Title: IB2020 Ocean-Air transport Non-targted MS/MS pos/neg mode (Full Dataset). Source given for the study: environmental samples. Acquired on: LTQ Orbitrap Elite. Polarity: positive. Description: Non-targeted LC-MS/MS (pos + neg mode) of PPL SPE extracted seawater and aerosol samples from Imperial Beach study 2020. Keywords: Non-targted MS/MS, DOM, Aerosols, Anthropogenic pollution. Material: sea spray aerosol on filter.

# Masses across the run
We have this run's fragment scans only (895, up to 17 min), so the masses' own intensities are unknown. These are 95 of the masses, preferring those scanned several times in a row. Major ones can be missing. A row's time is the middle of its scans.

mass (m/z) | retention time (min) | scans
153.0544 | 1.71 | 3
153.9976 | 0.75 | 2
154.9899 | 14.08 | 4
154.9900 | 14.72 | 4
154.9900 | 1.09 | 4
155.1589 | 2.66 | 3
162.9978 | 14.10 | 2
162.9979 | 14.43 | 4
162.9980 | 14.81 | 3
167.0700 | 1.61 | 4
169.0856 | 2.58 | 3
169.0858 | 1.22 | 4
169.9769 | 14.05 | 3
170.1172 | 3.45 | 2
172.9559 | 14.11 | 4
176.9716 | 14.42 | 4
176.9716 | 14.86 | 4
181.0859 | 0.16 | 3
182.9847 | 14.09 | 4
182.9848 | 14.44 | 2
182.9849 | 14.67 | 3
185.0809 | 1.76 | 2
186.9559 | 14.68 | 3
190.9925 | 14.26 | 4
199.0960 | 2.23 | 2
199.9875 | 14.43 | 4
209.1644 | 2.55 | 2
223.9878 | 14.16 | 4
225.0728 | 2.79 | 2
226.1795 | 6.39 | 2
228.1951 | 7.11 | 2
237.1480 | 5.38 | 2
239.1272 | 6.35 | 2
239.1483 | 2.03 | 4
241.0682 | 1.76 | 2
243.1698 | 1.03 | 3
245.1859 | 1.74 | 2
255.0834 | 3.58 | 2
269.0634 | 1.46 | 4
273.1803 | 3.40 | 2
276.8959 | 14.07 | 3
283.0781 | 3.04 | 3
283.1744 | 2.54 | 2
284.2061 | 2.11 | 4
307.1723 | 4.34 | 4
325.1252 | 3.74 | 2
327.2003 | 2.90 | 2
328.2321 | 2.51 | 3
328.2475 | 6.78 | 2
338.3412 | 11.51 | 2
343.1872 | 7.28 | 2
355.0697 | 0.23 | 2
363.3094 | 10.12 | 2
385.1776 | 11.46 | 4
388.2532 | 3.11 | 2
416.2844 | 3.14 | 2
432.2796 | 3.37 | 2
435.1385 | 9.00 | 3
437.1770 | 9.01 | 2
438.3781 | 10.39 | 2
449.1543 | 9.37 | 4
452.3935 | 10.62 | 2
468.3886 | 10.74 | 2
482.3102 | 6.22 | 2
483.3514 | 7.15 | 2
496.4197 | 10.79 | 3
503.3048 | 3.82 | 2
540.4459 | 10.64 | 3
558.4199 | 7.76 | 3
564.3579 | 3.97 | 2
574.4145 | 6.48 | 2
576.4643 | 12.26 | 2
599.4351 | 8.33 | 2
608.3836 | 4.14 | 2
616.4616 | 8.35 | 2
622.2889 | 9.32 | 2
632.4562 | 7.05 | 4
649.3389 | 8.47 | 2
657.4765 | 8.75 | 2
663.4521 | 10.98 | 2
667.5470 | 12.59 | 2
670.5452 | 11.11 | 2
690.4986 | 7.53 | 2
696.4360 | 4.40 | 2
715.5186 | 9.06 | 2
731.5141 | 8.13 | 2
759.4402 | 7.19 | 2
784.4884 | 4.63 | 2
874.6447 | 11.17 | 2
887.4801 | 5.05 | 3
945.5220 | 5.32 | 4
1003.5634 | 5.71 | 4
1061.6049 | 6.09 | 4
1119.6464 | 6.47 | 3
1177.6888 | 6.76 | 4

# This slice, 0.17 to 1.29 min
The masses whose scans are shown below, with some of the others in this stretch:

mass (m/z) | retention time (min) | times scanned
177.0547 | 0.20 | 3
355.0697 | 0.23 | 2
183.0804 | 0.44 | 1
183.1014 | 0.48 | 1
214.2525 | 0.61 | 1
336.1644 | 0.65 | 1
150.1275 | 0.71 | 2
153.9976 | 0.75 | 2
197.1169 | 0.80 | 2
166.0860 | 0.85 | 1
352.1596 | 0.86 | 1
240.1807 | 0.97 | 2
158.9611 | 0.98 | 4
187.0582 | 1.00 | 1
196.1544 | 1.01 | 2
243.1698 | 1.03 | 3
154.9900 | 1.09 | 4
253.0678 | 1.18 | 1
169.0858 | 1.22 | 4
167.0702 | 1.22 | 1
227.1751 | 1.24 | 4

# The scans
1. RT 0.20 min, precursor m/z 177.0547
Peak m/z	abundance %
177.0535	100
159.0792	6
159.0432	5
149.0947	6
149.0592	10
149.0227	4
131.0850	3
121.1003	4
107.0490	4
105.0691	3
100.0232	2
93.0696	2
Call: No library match. No confident formula. Mass differences fit H2O to 159.0432, CO to 149.0592, C2H4 to 149.0227. Low-mass fragments fit 107.0490 C7H7O+, 105.0691 C8H9+.

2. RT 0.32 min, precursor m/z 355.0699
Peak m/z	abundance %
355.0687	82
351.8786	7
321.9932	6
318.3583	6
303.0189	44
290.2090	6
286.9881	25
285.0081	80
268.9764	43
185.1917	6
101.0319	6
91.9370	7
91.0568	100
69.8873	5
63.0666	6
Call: Reads as siloxane background ion. This scan alone may not settle the call.

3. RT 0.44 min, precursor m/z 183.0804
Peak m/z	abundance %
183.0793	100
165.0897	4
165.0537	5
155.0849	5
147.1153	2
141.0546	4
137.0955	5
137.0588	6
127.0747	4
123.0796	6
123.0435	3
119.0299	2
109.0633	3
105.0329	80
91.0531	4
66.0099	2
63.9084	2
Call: [M+H]+ of C13H10O, probably Benzophenone, O=C(c1ccccc1)c1ccccc1. Likely class: Benzene and substituted derivatives.
Assigned peaks: 183.0793: precursor; 155.0849: C12H11+ loss of CO; 105.0329: C7H5O+ benzoyl; 91.0531: C7H7+ loss of C6H4O
Chance of each structure for C13H10O [M+H]+: 0.84 Benzophenone, O=C(c1ccccc1)c1ccccc1; 0.16 not listed

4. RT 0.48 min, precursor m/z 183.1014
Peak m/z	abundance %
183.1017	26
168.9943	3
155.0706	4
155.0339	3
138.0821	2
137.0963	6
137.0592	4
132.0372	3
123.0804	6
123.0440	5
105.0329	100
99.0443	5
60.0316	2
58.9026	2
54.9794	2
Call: C10H15O3+; most likely C10H14O3 as [M+H]+. No structure assigned.
Assigned peaks: 183.1017: precursor; 155.0706: C8H11O3+ loss of C2H4; 137.0963: C9H13O+ loss of CH2O2; 137.0592: C8H9O2+ loss of C2H6O; 123.0804: C8H11O+ loss of C2H4O2; 123.0440: C7H7O2+ loss of C3H8O; 105.0329: C7H5O+; 99.0443: C5H7O2+ loss of C5H8O

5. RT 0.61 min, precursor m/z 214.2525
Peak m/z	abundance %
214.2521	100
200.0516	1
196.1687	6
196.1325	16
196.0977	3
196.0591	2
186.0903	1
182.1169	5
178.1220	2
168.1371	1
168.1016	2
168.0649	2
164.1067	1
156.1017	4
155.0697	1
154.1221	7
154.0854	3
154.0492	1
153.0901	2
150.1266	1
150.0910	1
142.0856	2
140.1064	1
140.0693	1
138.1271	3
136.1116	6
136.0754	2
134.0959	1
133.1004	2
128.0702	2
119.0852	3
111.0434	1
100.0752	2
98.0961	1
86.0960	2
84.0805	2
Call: Tentative composition C14H32N+.

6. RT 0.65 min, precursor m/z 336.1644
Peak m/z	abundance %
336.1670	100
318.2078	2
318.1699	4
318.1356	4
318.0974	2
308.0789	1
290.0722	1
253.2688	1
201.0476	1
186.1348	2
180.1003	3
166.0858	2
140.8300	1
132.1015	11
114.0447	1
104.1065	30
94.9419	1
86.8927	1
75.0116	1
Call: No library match. Ranked ion formulas (unconfirmed): C14H26NO8+, score 0.24. Low-mass fragments fit 132.1015 C6H14NO2+, 104.1065 C5H14NO+. Commonly read as 104.1065 (choline), though other structures fit.

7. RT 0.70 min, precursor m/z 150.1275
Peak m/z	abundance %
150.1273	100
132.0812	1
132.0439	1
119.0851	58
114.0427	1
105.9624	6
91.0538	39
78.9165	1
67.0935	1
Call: Composition C10H16N+; not identified further.
Assigned peaks: 150.1273: precursor; 119.0851: C9H11+ loss of CH5N; 91.0538: C7H7+ loss of C3H9N

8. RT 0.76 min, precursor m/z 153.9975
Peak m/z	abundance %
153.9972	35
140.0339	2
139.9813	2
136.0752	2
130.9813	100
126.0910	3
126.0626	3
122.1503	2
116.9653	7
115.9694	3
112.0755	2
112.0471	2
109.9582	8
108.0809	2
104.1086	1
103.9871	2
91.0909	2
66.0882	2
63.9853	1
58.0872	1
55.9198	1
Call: Reads as inorganic or metal-containing ion.

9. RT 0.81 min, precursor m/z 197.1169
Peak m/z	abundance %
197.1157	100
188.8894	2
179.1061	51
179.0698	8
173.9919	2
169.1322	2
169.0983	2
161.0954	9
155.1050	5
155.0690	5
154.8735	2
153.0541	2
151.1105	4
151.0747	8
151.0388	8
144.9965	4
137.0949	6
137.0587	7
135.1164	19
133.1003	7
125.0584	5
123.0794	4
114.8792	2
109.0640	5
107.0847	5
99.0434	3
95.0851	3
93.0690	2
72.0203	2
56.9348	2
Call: Level 3: C11H16O3 | [M+H]+ | Loliolide or isomer | CC1(C)CC(O)CC2(C)OC(=O)C=C12.
Assigned peaks: 197.1157: precursor; 179.1061: C11H15O2+ loss of H2O; 161.0954: C11H13O+ loss of 2 H2O; 151.1105: C10H15O+ loss of CH2O2; 151.0747: C9H11O2+ loss of C2H6O; 137.0949: C9H13O+ loss of C2H4O2; 137.0587: C8H9O2+ loss of C3H8O; 135.1164: C10H15+ loss of CH2O3; 133.1003: C10H13+ loss of CH2O2 + H2O; 123.0794: C8H11O+ loss of C3H6O2; 109.0640: C7H9O+ loss of C4H8O2; 107.0847: C8H11+ loss of C3H6O3; 99.0434: C5H7O2+ loss of C6H10O; 95.0851: C7H11+ loss of C4H6O3; 93.0690: C7H9+ loss of C4H8O3

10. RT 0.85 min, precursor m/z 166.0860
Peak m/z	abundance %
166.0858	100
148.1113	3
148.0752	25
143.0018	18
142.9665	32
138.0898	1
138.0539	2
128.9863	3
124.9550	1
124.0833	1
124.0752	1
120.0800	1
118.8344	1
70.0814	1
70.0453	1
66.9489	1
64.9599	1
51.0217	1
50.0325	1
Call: C9H12NO2+; most likely C9H11NO2 as [M+H]+. No structure assigned.

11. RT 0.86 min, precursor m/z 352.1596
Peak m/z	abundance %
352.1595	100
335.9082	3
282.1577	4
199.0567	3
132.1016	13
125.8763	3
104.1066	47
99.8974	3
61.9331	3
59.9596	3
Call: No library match. Ranked ion formulas (unconfirmed): C14H26NO9+, score 0.36. Low-mass fragments fit 132.1016 C6H14NO2+, 104.1066 C5H14NO+. Commonly read as 104.1066 (choline), though other structures fit.

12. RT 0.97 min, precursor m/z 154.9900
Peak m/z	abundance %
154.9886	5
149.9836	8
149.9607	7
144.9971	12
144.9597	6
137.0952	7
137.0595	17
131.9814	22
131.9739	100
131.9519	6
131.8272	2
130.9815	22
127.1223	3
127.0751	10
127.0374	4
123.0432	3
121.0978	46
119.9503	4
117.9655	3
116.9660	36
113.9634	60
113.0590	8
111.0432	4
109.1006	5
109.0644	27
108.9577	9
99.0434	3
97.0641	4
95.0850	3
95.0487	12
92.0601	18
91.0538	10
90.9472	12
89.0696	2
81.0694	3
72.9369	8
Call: Likely iron adduct ion: FeC4H7N2O+.

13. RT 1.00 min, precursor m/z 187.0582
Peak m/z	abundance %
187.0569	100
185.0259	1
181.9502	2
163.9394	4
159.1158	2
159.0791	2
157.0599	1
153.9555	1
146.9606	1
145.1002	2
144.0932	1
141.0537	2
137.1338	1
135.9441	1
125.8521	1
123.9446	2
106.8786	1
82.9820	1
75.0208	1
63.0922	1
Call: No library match. No confident formula. Mass differences fit CH2O2 to 141.0537. Low-mass fragments fit 157.0599 C6H9N2O3+, 141.0537 C7H9O3+.

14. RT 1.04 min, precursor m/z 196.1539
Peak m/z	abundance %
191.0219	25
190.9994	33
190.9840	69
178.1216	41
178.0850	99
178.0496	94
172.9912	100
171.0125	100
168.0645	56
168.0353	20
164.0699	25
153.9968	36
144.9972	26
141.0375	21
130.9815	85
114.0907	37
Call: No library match. No confident formula.

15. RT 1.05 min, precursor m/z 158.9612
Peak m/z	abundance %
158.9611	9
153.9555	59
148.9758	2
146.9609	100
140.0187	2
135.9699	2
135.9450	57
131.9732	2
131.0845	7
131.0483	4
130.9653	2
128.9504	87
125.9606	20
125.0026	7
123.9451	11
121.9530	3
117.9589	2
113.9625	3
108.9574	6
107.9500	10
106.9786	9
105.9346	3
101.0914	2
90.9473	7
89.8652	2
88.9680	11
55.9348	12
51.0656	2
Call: Reads as inorganic or metal-containing ion.

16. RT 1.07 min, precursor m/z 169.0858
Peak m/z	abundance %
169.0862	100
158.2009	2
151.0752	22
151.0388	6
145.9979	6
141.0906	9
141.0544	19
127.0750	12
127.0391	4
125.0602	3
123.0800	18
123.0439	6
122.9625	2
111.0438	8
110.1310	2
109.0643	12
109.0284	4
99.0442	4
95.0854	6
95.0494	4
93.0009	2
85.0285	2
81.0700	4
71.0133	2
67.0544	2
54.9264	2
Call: C9H13O3+; most likely C9H12O3 as [M+H]+. No structure assigned.
Assigned peaks: 169.0862: precursor; 151.0752: C9H11O2+ loss of H2O; 141.0906: C8H13O2+ loss of CO; 141.0544: C7H9O3+ loss of C2H4; 127.0750: C7H11O2+ loss of C2H2O; 127.0391: C6H7O3+ loss of C3H6; 125.0602: C7H9O2+ loss of C2H4O; 123.0800: C8H11O+ loss of CH2O2; 123.0439: C7H7O2+ loss of C2H6O; 111.0438: C6H7O2+ loss of C3H6O; 109.0643: C7H9O+ loss of C2H4O2; 109.0284: C6H5O2+ loss of C3H8O; 99.0442: C5H7O2+ loss of C4H6O; 95.0854: C7H11+ loss of C2H2O3; 95.0494: C6H7O+ loss of C3H6O2; 85.0285: C4H5O2+ loss of C5H8O; 81.0700: C6H9+ loss of C3H4O3; 71.0133: C3H3O2+ loss of C6H10O; 67.0544: C5H7+ loss of C4H6O3

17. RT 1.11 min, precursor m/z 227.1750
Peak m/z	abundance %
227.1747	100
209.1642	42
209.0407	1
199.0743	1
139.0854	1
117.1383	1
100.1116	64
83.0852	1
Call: Composition C12H23N2O2+; not identified further.
Assigned peaks: 227.1747: precursor; 209.1642: C12H21N2O+ loss of H2O; 100.1116: C6H14N+ loss of C6H9NO2

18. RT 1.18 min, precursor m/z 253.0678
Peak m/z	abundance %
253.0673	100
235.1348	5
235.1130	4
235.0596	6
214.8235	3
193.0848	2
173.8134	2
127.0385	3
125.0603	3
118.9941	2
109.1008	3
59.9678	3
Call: Tentative composition C10H14NaO6+. This scan alone may not settle the call.

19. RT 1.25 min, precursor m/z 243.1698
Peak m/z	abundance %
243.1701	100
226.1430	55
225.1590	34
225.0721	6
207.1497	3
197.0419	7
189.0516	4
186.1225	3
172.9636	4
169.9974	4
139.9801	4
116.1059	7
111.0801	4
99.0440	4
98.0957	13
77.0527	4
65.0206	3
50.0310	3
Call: Composition C12H23N2O3+; not identified further.
Assigned peaks: 243.1701: precursor; 226.1430: C12H20NO3+ loss of NH3; 225.1590: C12H21N2O2+ loss of H2O; 116.1059: C6H14NO+ loss of C6H9NO2; 111.0801: C7H11O+ loss of C5H12N2O2; 99.0440: C5H7O2+ loss of C7H16N2O; 98.0957: C6H12N+ loss of C6H11NO3

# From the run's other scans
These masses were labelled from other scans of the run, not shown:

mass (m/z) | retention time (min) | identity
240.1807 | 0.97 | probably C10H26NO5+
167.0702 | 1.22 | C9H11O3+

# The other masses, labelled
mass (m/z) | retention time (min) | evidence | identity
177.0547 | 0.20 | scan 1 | unlabelled
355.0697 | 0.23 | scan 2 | probably a siloxane background ion
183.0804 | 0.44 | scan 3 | likely Benzophenone, C13H10O [M+H]+, usually a lab contaminant
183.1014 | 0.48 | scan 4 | probably C10H14O3 [M+H]+
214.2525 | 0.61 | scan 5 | tentatively C14H32N+
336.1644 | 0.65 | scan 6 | unlabelled
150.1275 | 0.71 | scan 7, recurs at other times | C10H16N+ (perhaps background, or a peak's tail)
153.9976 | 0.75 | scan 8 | probably an inorganic or metal-containing ion
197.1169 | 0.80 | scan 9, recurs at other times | tentatively Loliolide or an isomer, C11H16O3 [M+H]+ (perhaps background, or a peak's tail)
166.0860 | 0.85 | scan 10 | probably C9H11NO2 [M+H]+
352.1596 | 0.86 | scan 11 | unlabelled
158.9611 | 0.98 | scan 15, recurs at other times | probably an inorganic or metal-containing ion (perhaps background, or a peak's tail)
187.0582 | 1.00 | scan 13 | unlabelled
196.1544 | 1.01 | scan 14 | unlabelled
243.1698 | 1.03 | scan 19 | C12H23N2O3+
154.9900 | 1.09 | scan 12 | probably an iron adduct ion
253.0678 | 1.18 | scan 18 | tentatively C10H14NaO6+
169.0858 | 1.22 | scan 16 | probably C9H12O3 [M+H]+
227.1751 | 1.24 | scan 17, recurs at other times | C12H23N2O2+ (perhaps background, or a peak's tail)